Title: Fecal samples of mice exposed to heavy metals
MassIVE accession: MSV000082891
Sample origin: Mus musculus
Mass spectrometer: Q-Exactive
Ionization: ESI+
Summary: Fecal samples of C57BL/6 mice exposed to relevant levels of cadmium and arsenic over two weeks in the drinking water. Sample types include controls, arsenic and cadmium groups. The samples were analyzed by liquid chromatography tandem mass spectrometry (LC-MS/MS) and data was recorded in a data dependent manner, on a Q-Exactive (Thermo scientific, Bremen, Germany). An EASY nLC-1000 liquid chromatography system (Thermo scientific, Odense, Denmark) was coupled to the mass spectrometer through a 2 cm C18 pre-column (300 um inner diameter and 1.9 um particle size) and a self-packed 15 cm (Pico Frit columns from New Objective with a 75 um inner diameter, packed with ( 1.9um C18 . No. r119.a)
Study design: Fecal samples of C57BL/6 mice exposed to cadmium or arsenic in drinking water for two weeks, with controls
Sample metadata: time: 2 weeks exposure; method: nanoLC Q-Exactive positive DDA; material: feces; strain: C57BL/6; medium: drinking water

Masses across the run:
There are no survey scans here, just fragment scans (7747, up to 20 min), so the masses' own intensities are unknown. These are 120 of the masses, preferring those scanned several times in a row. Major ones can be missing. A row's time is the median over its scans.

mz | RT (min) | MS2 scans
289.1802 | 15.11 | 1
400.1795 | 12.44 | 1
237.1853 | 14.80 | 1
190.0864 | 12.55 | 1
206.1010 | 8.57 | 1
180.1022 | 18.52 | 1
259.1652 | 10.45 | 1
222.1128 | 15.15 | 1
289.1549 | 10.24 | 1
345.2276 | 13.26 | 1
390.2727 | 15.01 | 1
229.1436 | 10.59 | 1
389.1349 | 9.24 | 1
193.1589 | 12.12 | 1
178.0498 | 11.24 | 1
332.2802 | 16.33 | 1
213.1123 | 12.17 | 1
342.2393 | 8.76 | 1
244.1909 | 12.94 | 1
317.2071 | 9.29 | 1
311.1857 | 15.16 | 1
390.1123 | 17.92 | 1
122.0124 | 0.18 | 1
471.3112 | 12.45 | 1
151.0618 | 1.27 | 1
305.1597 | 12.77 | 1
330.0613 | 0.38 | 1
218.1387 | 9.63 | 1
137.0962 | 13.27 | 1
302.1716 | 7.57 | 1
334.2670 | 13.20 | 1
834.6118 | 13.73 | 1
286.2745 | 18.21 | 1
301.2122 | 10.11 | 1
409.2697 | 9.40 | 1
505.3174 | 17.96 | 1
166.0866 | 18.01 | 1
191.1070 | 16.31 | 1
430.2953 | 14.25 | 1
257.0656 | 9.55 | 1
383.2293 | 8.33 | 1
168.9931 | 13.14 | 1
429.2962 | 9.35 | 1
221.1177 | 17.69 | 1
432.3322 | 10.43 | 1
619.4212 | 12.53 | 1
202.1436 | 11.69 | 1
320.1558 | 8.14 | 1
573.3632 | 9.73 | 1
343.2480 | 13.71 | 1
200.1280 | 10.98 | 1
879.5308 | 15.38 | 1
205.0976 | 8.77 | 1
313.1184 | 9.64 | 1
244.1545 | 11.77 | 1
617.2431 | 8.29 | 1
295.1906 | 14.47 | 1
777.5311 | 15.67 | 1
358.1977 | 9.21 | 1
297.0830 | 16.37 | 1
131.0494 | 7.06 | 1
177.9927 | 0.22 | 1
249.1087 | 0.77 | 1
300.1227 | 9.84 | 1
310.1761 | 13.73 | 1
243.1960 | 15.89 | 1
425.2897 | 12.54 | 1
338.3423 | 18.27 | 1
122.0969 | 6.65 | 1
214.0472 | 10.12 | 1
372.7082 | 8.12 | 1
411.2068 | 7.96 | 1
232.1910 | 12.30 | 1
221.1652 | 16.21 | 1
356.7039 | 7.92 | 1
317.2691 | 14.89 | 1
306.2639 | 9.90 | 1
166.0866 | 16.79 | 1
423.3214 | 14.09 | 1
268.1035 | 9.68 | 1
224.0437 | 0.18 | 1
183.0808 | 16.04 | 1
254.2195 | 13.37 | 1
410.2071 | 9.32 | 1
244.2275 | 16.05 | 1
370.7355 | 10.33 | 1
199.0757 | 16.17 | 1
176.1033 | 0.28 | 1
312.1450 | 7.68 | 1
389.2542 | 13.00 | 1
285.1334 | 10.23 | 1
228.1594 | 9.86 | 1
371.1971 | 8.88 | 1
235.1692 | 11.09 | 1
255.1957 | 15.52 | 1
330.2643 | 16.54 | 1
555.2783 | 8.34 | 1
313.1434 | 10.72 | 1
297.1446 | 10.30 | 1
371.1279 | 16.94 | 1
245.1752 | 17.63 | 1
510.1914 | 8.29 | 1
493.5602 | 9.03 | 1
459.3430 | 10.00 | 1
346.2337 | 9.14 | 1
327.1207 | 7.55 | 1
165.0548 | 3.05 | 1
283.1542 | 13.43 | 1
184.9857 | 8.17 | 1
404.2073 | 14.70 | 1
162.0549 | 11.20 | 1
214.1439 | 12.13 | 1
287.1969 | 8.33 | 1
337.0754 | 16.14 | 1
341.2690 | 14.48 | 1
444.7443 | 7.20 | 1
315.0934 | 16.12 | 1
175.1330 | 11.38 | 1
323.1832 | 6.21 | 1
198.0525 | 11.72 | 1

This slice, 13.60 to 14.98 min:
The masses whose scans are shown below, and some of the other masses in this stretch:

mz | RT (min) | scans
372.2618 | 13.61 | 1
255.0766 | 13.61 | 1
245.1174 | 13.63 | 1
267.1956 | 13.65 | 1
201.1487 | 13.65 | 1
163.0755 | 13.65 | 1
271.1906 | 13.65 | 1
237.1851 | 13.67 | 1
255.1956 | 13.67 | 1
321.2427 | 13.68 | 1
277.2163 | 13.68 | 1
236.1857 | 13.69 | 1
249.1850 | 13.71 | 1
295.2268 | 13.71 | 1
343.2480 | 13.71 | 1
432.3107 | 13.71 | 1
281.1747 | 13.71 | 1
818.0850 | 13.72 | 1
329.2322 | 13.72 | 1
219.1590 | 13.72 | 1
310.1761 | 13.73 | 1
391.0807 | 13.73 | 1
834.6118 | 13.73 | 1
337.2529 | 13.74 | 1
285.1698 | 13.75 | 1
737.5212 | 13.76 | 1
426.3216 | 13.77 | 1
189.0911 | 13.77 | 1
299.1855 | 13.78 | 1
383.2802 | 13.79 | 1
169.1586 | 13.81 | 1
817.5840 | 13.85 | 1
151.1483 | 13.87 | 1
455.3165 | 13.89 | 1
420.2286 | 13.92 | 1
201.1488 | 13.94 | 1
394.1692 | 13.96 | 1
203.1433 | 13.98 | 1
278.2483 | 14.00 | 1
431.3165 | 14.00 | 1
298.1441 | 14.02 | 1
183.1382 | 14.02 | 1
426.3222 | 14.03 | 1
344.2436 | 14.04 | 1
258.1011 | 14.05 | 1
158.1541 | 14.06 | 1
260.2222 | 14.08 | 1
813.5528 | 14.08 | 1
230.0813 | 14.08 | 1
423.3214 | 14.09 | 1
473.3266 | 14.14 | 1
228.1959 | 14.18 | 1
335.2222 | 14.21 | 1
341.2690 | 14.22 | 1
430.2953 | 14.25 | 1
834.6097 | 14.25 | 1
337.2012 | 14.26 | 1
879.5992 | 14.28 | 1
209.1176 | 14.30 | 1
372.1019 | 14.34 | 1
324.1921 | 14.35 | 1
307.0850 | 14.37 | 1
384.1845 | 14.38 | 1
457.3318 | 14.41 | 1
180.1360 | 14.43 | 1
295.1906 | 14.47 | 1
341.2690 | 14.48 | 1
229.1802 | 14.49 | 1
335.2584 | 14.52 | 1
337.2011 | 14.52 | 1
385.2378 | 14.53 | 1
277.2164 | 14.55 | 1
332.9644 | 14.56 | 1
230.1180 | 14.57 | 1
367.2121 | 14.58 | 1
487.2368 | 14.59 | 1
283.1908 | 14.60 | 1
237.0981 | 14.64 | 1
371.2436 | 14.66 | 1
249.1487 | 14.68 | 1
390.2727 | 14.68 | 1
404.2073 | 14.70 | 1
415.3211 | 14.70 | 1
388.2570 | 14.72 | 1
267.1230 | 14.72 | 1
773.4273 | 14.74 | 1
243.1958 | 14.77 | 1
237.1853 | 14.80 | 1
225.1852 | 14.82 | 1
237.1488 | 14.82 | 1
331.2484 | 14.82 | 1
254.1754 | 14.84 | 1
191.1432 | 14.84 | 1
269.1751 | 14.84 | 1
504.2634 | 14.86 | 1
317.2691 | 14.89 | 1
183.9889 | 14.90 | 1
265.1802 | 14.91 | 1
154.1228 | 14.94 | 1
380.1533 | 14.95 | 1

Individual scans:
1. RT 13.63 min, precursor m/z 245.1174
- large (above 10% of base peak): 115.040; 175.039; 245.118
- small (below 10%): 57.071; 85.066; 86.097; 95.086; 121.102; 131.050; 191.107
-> Formula only (level 4): ion C15H17O3+; adduct uncertain.
Peak assignments:
  245.118: C15H17O3+ precursor
  191.107: C12H15O2+ (C3H2O lost)
  175.039: C10H7O3+ (C5H10 lost)
  131.050: C9H7O+
  121.102: C9H13+
  115.040: C5H7O3+
  95.086: C7H11+
  85.066: C5H9O+
  57.071: C4H9+

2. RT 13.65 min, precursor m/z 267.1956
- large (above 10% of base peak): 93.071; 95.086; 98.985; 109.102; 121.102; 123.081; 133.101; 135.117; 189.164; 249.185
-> Ion formula C16H27O3+; adduct and structure open.
Peak assignments:
  249.185: C16H25O2+ (H2O lost)
  189.164: C14H21+ (C2H6O3 lost)
  135.117: C10H15+
  133.101: C10H13+
  123.081: C8H11O+
  121.102: C9H13+
  109.102: C8H13+
  95.086: C7H11+
  93.071: C7H9+

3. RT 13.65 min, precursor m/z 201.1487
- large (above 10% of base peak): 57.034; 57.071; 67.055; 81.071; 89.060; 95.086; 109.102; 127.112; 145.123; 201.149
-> Ion formula C11H21O3+; adduct and structure open.
Peak assignments:
  201.149: C11H21O3+ precursor
  145.123: C8H17O2+ (C3H4O lost)
  127.112: C8H15O+ (C3H6O2 lost)
  109.102: C8H13+ (C3H8O3 lost)
  95.086: C7H11+
  81.071: C6H9+
  67.055: C5H7+
  57.071: C4H9+
  57.034: C3H5O+

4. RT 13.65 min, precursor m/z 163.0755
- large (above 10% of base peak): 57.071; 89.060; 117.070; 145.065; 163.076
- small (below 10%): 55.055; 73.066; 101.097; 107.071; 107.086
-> C10H11O2+; most likely C10H10O2 as [M+H]+. No structure assigned.
Peak assignments:
  163.076: C10H11O2+ precursor
  145.065: C10H9O+ (H2O lost)
  117.070: C9H9+ (CH2O2 lost)
  107.086: C8H11+ (C2O2 lost)
  55.055: C4H7+

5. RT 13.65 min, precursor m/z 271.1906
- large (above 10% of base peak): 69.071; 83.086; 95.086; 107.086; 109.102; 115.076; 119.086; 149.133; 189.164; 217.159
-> C15H27O4+; most likely C15H26O4 as [M+H]+. No structure assigned.
Peak assignments:
  217.159: C15H21O+ (3 H2O lost)
  189.164: C14H21+
  149.133: C11H17+
  119.086: C9H11+
  115.076: C6H11O2+
  109.102: C8H13+
  107.086: C8H11+
  95.086: C7H11+
  83.086: C6H11+
  69.071: C5H9+

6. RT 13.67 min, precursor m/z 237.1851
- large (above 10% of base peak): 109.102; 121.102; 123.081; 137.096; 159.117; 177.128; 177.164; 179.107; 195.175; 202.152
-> Ion formula C15H25O2+; adduct and structure open.
Peak assignments:
  195.175: C13H23O+ (C2H2O lost)
  179.107: C11H15O2+ (C4H10 lost)
  177.164: C13H21+ (C2H4O2 lost)
  177.128: C12H17O+ (C3H8O lost)
  159.117: C12H15+
  137.096: C9H13O+
  123.081: C8H11O+
  121.102: C9H13+
  109.102: C8H13+

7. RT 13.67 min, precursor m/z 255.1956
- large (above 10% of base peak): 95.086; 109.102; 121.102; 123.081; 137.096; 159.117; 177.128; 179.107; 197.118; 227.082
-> Ion formula C15H27O3+; adduct and structure open.
Peak assignments:
  197.118: C11H17O3+ (C4H10 lost)
  177.128: C12H17O+
  159.117: C12H15+
  137.096: C9H13O+
  123.081: C8H11O+
  121.102: C9H13+
  109.102: C8H13+
  95.086: C7H11+

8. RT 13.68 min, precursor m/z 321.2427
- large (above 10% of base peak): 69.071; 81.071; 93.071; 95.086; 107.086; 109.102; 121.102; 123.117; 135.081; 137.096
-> Ion formula C20H33O3+; adduct and structure open.
Peak assignments:
  137.096: C9H13O+
  135.081: C9H11O+
  123.117: C9H15+
  121.102: C9H13+
  109.102: C8H13+
  107.086: C8H11+
  95.086: C7H11+
  93.071: C7H9+
  81.071: C6H9+
  69.071: C5H9+

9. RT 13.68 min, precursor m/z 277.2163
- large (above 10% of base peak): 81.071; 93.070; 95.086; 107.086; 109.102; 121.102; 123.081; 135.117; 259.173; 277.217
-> Ion formula C18H29O2+; adduct and structure open. Class: Fatty Acyls.
Peak assignments:
  277.217: C18H29O2+ precursor
  135.117: C10H15+
  123.081: C8H11O+
  121.102: C9H13+
  109.102: C8H13+
  107.086: C8H11+
  95.086: C7H11+
  93.070: C7H9+
  81.071: C6H9+

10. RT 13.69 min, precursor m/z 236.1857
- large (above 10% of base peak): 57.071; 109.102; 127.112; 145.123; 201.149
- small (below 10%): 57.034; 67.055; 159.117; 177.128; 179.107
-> Ion formula C11H26NO4+; adduct and structure open.
Peak assignments:
  201.149: C11H21O3+ (H2O + NH3 lost)
  145.123: C8H17O2+ (C3H9NO2 lost)
  127.112: C8H15O+
  109.102: C8H13+
  67.055: C5H7+
  57.071: C4H9+

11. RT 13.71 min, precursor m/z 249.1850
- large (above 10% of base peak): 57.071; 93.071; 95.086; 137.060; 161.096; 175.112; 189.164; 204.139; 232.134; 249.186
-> C16H25O2+; most likely C16H24O2 as [M+H]+. No structure assigned.
Peak assignments:
  249.186: C16H25O2+ precursor
  189.164: C14H21+ (C2H4O2 lost)
  175.112: C12H15O+ (C4H10O lost)
  161.096: C11H13O+ (C5H12O lost)
  137.060: C8H9O2+
  95.086: C7H11+
  93.071: C7H9+
  57.071: C4H9+

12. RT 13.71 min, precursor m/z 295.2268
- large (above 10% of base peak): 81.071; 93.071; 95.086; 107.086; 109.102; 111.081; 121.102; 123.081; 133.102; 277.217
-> Ion formula C18H31O3+; adduct and structure open.
Peak assignments:
  277.217: C18H29O2+ (H2O lost)
  133.102: C10H13+
  123.081: C8H11O+
  121.102: C9H13+
  111.081: C7H11O+
  109.102: C8H13+
  107.086: C8H11+
  95.086: C7H11+
  93.071: C7H9+
  81.071: C6H9+

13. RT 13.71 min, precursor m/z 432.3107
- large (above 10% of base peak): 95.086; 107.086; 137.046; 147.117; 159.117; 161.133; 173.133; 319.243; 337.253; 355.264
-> Ion formula C26H42NO4+; adduct and structure open. Class: Steroids and steroid derivatives.
Peak assignments:
  355.264: C24H35O2+ (C2H7NO2 lost)
  337.253: C24H33O+
  319.243: C24H31+
  173.133: C13H17+
  161.133: C12H17+
  159.117: C12H15+
  147.117: C11H15+
  107.086: C8H11+
  95.086: C7H11+

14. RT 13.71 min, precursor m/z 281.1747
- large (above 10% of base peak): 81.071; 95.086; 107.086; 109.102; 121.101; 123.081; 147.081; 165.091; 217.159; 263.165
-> Ion formula C16H25O4+; adduct and structure open.
Peak assignments:
  263.165: C16H23O3+ (H2O lost)
  217.159: C15H21O+ (CH2O2 + H2O lost)
  165.091: C10H13O2+
  147.081: C10H11O+
  123.081: C8H11O+
  121.101: C9H13+
  109.102: C8H13+
  107.086: C8H11+
  95.086: C7H11+
  81.071: C6H9+

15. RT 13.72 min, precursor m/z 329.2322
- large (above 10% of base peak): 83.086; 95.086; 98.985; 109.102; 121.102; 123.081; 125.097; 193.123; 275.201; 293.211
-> Ion formula C18H33O5+; adduct and structure open.
Peak assignments:
  293.211: C18H29O3+ (2 H2O lost)
  275.201: C18H27O2+ (3 H2O lost)
  125.097: C8H13O+
  123.081: C8H11O+
  121.102: C9H13+
  109.102: C8H13+
  95.086: C7H11+
  83.086: C6H11+

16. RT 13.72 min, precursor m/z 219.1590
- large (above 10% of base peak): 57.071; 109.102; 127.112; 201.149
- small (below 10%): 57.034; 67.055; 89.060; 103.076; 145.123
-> Lipid MG 8:0 (C11H22O4, [M+H]+), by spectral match. Class: monoacylglycerol.
Peak assignments:
  201.149: C11H21O3+ (H2O lost)
  145.123: C8H17O2+ (C3H6O2 lost)
  127.112: C8H15O+ (C3H8O3 lost)
  109.102: C8H13+
  103.076: C5H11O2+
  89.060: C4H9O2+
  67.055: C5H7+
  57.071: C4H9+
  57.034: C3H5O+

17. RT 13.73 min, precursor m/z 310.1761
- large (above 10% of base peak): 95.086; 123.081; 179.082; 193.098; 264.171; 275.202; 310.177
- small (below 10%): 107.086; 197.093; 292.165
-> C15H24N3O4+; most likely C15H23N3O4 as [M+H]+. No structure assigned. Class: Carboxylic acids and derivatives.
Peak assignments:
  310.177: C15H24N3O4+ precursor
  264.171: C14H22N3O2+ (CH2O2 lost)
  197.093: C9H13N2O3+
  193.098: C10H13N2O2+
  179.082: C9H11N2O2+
  123.081: C8H11O+
  107.086: C8H11+
  95.086: C7H11+

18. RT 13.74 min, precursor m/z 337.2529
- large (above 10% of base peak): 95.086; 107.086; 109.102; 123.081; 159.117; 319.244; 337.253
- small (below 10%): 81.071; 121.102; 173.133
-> Tentative composition C24H33O+.
Peak assignments:
  337.253: C24H33O+ precursor
  319.244: C24H31+ (H2O lost)
  173.133: C13H17+
  159.117: C12H15+
  123.081: C8H11O+
  121.102: C9H13+
  109.102: C8H13+
  107.086: C8H11+
  95.086: C7H11+
  81.071: C6H9+

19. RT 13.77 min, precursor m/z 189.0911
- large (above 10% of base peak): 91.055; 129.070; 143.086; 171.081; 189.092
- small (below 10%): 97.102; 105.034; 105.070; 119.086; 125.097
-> Ion formula C12H13O2+; adduct and structure open.
Peak assignments:
  189.092: C12H13O2+ precursor
  171.081: C12H11O+ (H2O lost)
  143.086: C11H11+ (CH2O2 lost)
  129.070: C10H9+ (C2H4O2 lost)
  119.086: C9H11+ (C3H2O2 lost)
  105.070: C8H9+ (C4H4O2 lost)
  105.034: C7H5O+ (C5H8O lost)
  91.055: C7H7+ (C5H6O2 lost)

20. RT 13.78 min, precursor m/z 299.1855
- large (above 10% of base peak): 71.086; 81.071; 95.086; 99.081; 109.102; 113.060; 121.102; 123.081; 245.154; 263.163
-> Ion formula C16H27O5+; adduct and structure open. Another ion of the same compound would help confirm this.
Peak assignments:
  245.154: C16H21O2+ (3 H2O lost)
  123.081: C8H11O+
  121.102: C9H13+
  113.060: C6H9O2+
  109.102: C8H13+
  99.081: C6H11O+
  95.086: C7H11+
  81.071: C6H9+
  71.086: C5H11+

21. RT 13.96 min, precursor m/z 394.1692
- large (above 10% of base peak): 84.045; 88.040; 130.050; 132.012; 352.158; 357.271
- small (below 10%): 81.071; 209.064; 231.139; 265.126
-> Tentative composition C20H28NO5S+.
Peak assignments:
  352.158: C18H26NO4S+ (C2H2O lost)
  265.126: C15H21O2S+
  231.139: C15H19O2+
  209.064: C11H13O2S+
  132.012: C4H6NO2S+
  130.050: C5H8NO3+
  88.040: C3H6NO2+
  84.045: C4H6NO+
  81.071: C6H9+

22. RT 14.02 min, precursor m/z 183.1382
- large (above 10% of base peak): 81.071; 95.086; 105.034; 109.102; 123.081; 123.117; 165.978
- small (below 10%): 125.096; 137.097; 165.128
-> C11H19O2+; most likely C11H18O2 as [M+H]+. No structure assigned. Much of the strong signal is not assigned to this ion.

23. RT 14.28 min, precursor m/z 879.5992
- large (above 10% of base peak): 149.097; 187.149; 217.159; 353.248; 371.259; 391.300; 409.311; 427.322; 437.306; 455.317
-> No confident match or formula.

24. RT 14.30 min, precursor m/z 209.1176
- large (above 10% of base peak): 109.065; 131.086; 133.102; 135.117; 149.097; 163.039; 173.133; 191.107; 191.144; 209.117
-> Ion formula C12H17O3+; adduct and structure open.
Peak assignments:
  209.117: C12H17O3+ precursor
  191.107: C12H15O2+ (H2O lost)
  149.097: C10H13O+ (C2H4O2 lost)
  135.117: C10H15+ (C2H2O3 lost)
  133.102: C10H13+ (C2H4O3 lost)
  131.086: C10H11+ (C2H6O3 lost)
  109.065: C7H9O+

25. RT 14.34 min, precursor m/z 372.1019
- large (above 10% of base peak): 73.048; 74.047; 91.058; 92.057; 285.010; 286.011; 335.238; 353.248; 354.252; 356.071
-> Unknown.

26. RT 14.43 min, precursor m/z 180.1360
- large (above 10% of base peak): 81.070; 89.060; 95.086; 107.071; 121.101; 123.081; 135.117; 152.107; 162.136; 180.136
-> Ion formula C9H19NNaO+; adduct and structure open. Another ion of the same compound would help confirm this.

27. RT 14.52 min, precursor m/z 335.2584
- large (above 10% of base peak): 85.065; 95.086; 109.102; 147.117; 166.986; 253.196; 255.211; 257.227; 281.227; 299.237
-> C21H35O3+; most likely C21H34O3 as [M+H]+. No structure assigned. Class: Steroids and steroid derivatives.
Peak assignments:
  299.237: C21H31O+ (2 H2O lost)
  281.227: C21H29+ (3 H2O lost)
  257.227: C19H29+ (C2H6O3 lost)
  255.211: C19H27+
  253.196: C19H25+
  147.117: C11H15+
  109.102: C8H13+
  95.086: C7H11+
  85.065: C5H9O+
Ranked candidates for C21H34O3 [M+H]+:
  CC(=O)C1CCC2C3CC(O)C4CC(O)CCC4(C)C3CCC12C: 17%
  5alpha-pregnan-3alpha,11beta-diol-20-one, CC(=O)C1CCC2C3CCC4CC(O)CCC4(C)C3C(O)CC12C: 15%
  CC(=O)C1(O)CCC2C3CCC4CC(O)CCC4(C)C3CCC21C: 12%
  3alpha,12alpha-Dihydroxy-5beta-pregnan-20-one, CC(=O)C1CCC2C3CCC4CC(O)CCC4(C)C3CC(O)C12C: 9%
  CC(=O)C1CC(O)C2C3CCC4CCCCC4(C)C3CC(O)C12C: 4%
  other: 43%

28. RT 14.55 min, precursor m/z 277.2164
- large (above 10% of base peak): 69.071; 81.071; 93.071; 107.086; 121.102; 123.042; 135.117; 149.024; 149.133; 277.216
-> Tentative: FA 18:4 (C18H28O2, [M+H]+). Belongs to fatty acid.
Peak assignments:
  277.216: C18H29O2+ precursor
  149.133: C11H17+
  135.117: C10H15+
  121.102: C9H13+
  107.086: C8H11+
  93.071: C7H9+
  81.071: C6H9+
  69.071: C5H9+

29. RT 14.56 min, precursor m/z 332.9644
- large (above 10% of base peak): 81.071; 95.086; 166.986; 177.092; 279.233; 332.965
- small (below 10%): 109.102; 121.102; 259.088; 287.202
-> The ion at 166.986 would be the monomer if this is a proton-bound dimer. Fragments with one fitting formula: 121.102 C9H13+, 109.102 C8H13+, 95.086 C7H11+, 81.071 C6H9+.

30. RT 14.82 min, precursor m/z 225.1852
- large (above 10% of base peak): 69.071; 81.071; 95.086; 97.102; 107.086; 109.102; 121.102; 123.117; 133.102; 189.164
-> Ion formula C14H25O2+; adduct and structure open.
Peak assignments:
  189.164: C14H21+ (2 H2O lost)
  123.117: C9H15+
  121.102: C9H13+
  109.102: C8H13+
  107.086: C8H11+
  97.102: C7H13+
  95.086: C7H11+
  81.071: C6H9+
  69.071: C5H9+

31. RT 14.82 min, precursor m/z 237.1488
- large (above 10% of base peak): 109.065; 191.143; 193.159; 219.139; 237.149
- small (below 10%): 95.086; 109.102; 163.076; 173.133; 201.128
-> Ion formula C14H21O3+; adduct and structure open.
Peak assignments:
  237.149: C14H21O3+ precursor
  219.139: C14H19O2+ (H2O lost)
  201.128: C14H17O+ (2 H2O lost)
  193.159: C13H21O+ (CO2 lost)
  191.143: C13H19O+ (CH2O2 lost)
  173.133: C13H17+ (CH2O2 + H2O lost)
  163.076: C10H11O2+ (C4H10O lost)
  109.102: C8H13+
  109.065: C7H9O+
  95.086: C7H11+

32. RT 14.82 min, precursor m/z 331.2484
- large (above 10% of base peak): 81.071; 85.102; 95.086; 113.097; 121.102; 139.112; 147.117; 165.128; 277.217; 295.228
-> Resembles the [M+H]+ spectrum of FA 18:1;O2 (m/z 315.2530); the precursor differs by +O. (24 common, 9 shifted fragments) Formula C18H34O5, [M+H]+. The scaffold is a hypothesis.
Peak assignments:
  295.228: C18H31O3+ (2 H2O lost)
  277.217: C18H29O2+ (3 H2O lost)
  165.128: C11H17O+
  147.117: C11H15+
  139.112: C9H15O+
  121.102: C9H13+
  113.097: C7H13O+
  95.086: C7H11+
  85.102: C6H13+
  81.071: C6H9+

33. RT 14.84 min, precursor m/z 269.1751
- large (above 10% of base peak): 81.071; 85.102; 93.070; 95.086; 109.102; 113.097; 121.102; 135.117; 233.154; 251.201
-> Ion formula C15H25O4+; adduct and structure open.
Peak assignments:
  233.154: C15H21O2+ (2 H2O lost)
  135.117: C10H15+
  121.102: C9H13+
  113.097: C7H13O+
  109.102: C8H13+
  95.086: C7H11+
  93.070: C7H9+
  85.102: C6H13+
  81.071: C6H9+

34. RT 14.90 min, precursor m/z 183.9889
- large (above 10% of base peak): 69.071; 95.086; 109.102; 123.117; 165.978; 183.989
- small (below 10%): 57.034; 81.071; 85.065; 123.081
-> Tentative composition C7H6NOS2+.
Peak assignments:
  183.989: C7H6NOS2+ precursor
  165.978: C7H4NS2+ (H2O lost)
Ranked candidates for C7H5NOS2 [M+H]+:
  2-hydroxysulfanyl-1,3-benzothiazole, OSc1nc2ccccc2s1: 42%
  other: 58%

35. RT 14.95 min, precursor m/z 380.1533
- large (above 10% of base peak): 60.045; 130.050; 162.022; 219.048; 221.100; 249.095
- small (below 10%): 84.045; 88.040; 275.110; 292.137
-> Ion formula C19H26NO5S+; adduct and structure open. Class: Carboxylic acids and derivatives.
Peak assignments:
  292.137: C16H22NO2S+ (C3H4O3 lost)
  275.110: C16H19O2S+
  249.095: C14H17O2S+
  221.100: C13H17OS+
  219.048: C12H11O2S+
  162.022: C5H8NO3S+
  130.050: C5H8NO3+
  88.040: C3H6NO2+
  84.045: C4H6NO+
  60.045: C2H6NO+

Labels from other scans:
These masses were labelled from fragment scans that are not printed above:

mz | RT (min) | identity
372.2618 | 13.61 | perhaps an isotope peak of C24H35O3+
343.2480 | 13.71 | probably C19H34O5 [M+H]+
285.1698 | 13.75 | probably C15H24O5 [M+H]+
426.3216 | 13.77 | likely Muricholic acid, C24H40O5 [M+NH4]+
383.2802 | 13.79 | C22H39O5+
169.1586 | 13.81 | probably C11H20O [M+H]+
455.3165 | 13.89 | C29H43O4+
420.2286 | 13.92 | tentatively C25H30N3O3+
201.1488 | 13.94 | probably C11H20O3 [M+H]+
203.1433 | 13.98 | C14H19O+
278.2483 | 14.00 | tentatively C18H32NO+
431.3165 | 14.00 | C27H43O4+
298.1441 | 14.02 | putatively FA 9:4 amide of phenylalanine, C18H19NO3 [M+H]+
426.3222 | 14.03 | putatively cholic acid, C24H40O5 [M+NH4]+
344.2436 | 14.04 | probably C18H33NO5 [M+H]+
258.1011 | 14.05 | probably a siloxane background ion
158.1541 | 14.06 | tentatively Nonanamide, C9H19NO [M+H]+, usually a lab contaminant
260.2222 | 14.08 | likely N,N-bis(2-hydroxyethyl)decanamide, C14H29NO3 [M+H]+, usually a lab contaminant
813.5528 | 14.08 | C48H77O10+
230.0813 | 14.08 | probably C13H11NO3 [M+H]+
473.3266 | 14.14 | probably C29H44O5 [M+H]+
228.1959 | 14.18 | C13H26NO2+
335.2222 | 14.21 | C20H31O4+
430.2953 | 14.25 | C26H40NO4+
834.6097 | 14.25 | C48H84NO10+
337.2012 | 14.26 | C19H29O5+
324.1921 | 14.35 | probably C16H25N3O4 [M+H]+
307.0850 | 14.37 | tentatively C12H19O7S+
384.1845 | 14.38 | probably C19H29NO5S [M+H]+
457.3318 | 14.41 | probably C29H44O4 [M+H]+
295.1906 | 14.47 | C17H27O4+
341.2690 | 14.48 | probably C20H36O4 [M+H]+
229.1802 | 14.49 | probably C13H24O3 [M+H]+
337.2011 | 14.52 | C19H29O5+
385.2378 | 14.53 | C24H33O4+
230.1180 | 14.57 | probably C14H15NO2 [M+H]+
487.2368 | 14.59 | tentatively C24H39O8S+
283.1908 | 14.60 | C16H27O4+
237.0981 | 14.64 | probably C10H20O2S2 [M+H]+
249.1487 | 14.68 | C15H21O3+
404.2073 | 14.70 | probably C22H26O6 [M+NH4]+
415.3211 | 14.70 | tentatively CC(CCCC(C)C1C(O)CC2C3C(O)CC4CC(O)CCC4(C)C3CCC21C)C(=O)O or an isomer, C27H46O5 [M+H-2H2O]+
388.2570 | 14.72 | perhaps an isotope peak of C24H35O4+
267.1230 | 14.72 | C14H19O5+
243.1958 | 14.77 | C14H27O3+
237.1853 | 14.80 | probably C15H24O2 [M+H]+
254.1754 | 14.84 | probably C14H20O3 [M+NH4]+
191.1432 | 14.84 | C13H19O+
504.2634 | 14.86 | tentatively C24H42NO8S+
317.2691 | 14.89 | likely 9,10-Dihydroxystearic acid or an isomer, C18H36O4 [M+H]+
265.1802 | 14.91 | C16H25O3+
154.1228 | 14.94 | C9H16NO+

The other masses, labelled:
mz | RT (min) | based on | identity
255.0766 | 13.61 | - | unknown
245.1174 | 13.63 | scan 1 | C15H17O3+
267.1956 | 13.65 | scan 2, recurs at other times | C16H27O3+ (perhaps background, or a peak's tail)
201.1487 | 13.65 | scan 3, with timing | probably [M+H-H2O]+ of the molecule that gives 219.1590 (putatively MG 8:0)
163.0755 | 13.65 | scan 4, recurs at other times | probably C10H10O2 [M+H]+ (perhaps background, or a peak's tail)
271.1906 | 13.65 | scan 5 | probably C15H26O4 [M+H]+
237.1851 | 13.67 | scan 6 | C15H25O2+
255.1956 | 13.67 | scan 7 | C15H27O3+
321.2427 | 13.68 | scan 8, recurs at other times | C20H33O3+ (perhaps background, or a peak's tail)
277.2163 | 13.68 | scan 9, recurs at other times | C18H29O2+ (perhaps background, or a peak's tail)
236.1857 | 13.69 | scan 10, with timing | probably [M+NH4]+ of the molecule that gives 219.1590 (putatively MG 8:0)
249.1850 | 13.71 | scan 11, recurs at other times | probably C16H24O2 [M+H]+ (perhaps background, or a peak's tail)
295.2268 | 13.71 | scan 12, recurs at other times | C18H31O3+ (perhaps background, or a peak's tail)
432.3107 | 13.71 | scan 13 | C26H42NO4+
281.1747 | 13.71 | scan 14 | C16H25O4+
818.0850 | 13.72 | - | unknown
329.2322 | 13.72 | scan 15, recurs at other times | C18H33O5+ (perhaps background, or a peak's tail)
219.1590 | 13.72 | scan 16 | putatively MG 8:0, C11H22O4 [M+H]+
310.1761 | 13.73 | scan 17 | probably C15H23N3O4 [M+H]+
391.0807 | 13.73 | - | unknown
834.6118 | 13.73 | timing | probably [2M+NH4]+ of the molecule that gives 426.3216 (likely Muricholic acid)
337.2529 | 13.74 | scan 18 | tentatively C24H33O+
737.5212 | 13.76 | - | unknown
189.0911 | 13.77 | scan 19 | C12H13O2+
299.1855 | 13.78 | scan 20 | probably C16H27O5+
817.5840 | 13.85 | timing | probably [2M+H]+ of the molecule that gives 426.3216 (likely Muricholic acid)
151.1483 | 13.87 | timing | probably [M+H-H2O]+ of the molecule that gives 169.1586 (C11H20O)
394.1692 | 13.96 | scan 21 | tentatively C20H28NO5S+
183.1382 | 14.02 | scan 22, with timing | probably [M+H-H2O]+ of the molecule that gives 201.1488 (C11H20O3)
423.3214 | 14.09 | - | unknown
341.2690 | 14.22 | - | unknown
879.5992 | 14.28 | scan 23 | unknown
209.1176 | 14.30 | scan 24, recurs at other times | C12H17O3+ (perhaps background, or a peak's tail)
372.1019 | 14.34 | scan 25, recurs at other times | unknown (perhaps background, or a peak's tail)
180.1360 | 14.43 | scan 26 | probably C9H19NNaO+
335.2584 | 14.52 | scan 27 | probably C21H34O3 [M+H]+
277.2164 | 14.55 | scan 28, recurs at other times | tentatively FA 18:4 or an isomer, C18H28O2 [M+H]+ (perhaps background, or a peak's tail)
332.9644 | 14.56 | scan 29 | unknown
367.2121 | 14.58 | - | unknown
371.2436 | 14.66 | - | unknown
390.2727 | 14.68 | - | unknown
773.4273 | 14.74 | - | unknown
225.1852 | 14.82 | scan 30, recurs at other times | C14H25O2+ (perhaps background, or a peak's tail)
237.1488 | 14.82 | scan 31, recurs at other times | C14H21O3+ (perhaps background, or a peak's tail)
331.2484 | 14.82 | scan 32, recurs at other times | probably C18H34O5 [M+H]+ (perhaps background, or a peak's tail)
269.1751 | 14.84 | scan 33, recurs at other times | C15H25O4+ (perhaps background, or a peak's tail)
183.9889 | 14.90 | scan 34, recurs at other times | tentatively C7H6NOS2+ (perhaps background, or a peak's tail)
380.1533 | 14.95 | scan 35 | C19H26NO5S+

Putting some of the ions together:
- At 13.72 min, 3 masses probably come from one molecule, putatively MG 8:0 (C11H22O4): 219.1590 [M+H]+, 236.1857 [M+NH4]+ and 201.1487 [M+H-H2O]+.
- At 13.77 min, 3 masses probably come from one molecule, likely Muricholic acid (C24H40O5): 426.3216 [M+NH4]+, 817.5840 [2M+H]+ and 834.6118 [2M+NH4]+.
- At 13.81 min, 2 masses probably come from one molecule, C11H20O: 169.1586 [M+H]+ and 151.1483 [M+H-H2O]+.
- At 13.94 min, 2 masses probably come from one molecule, C11H20O3: 201.1488 [M+H]+ and 183.1382 [M+H-H2O]+.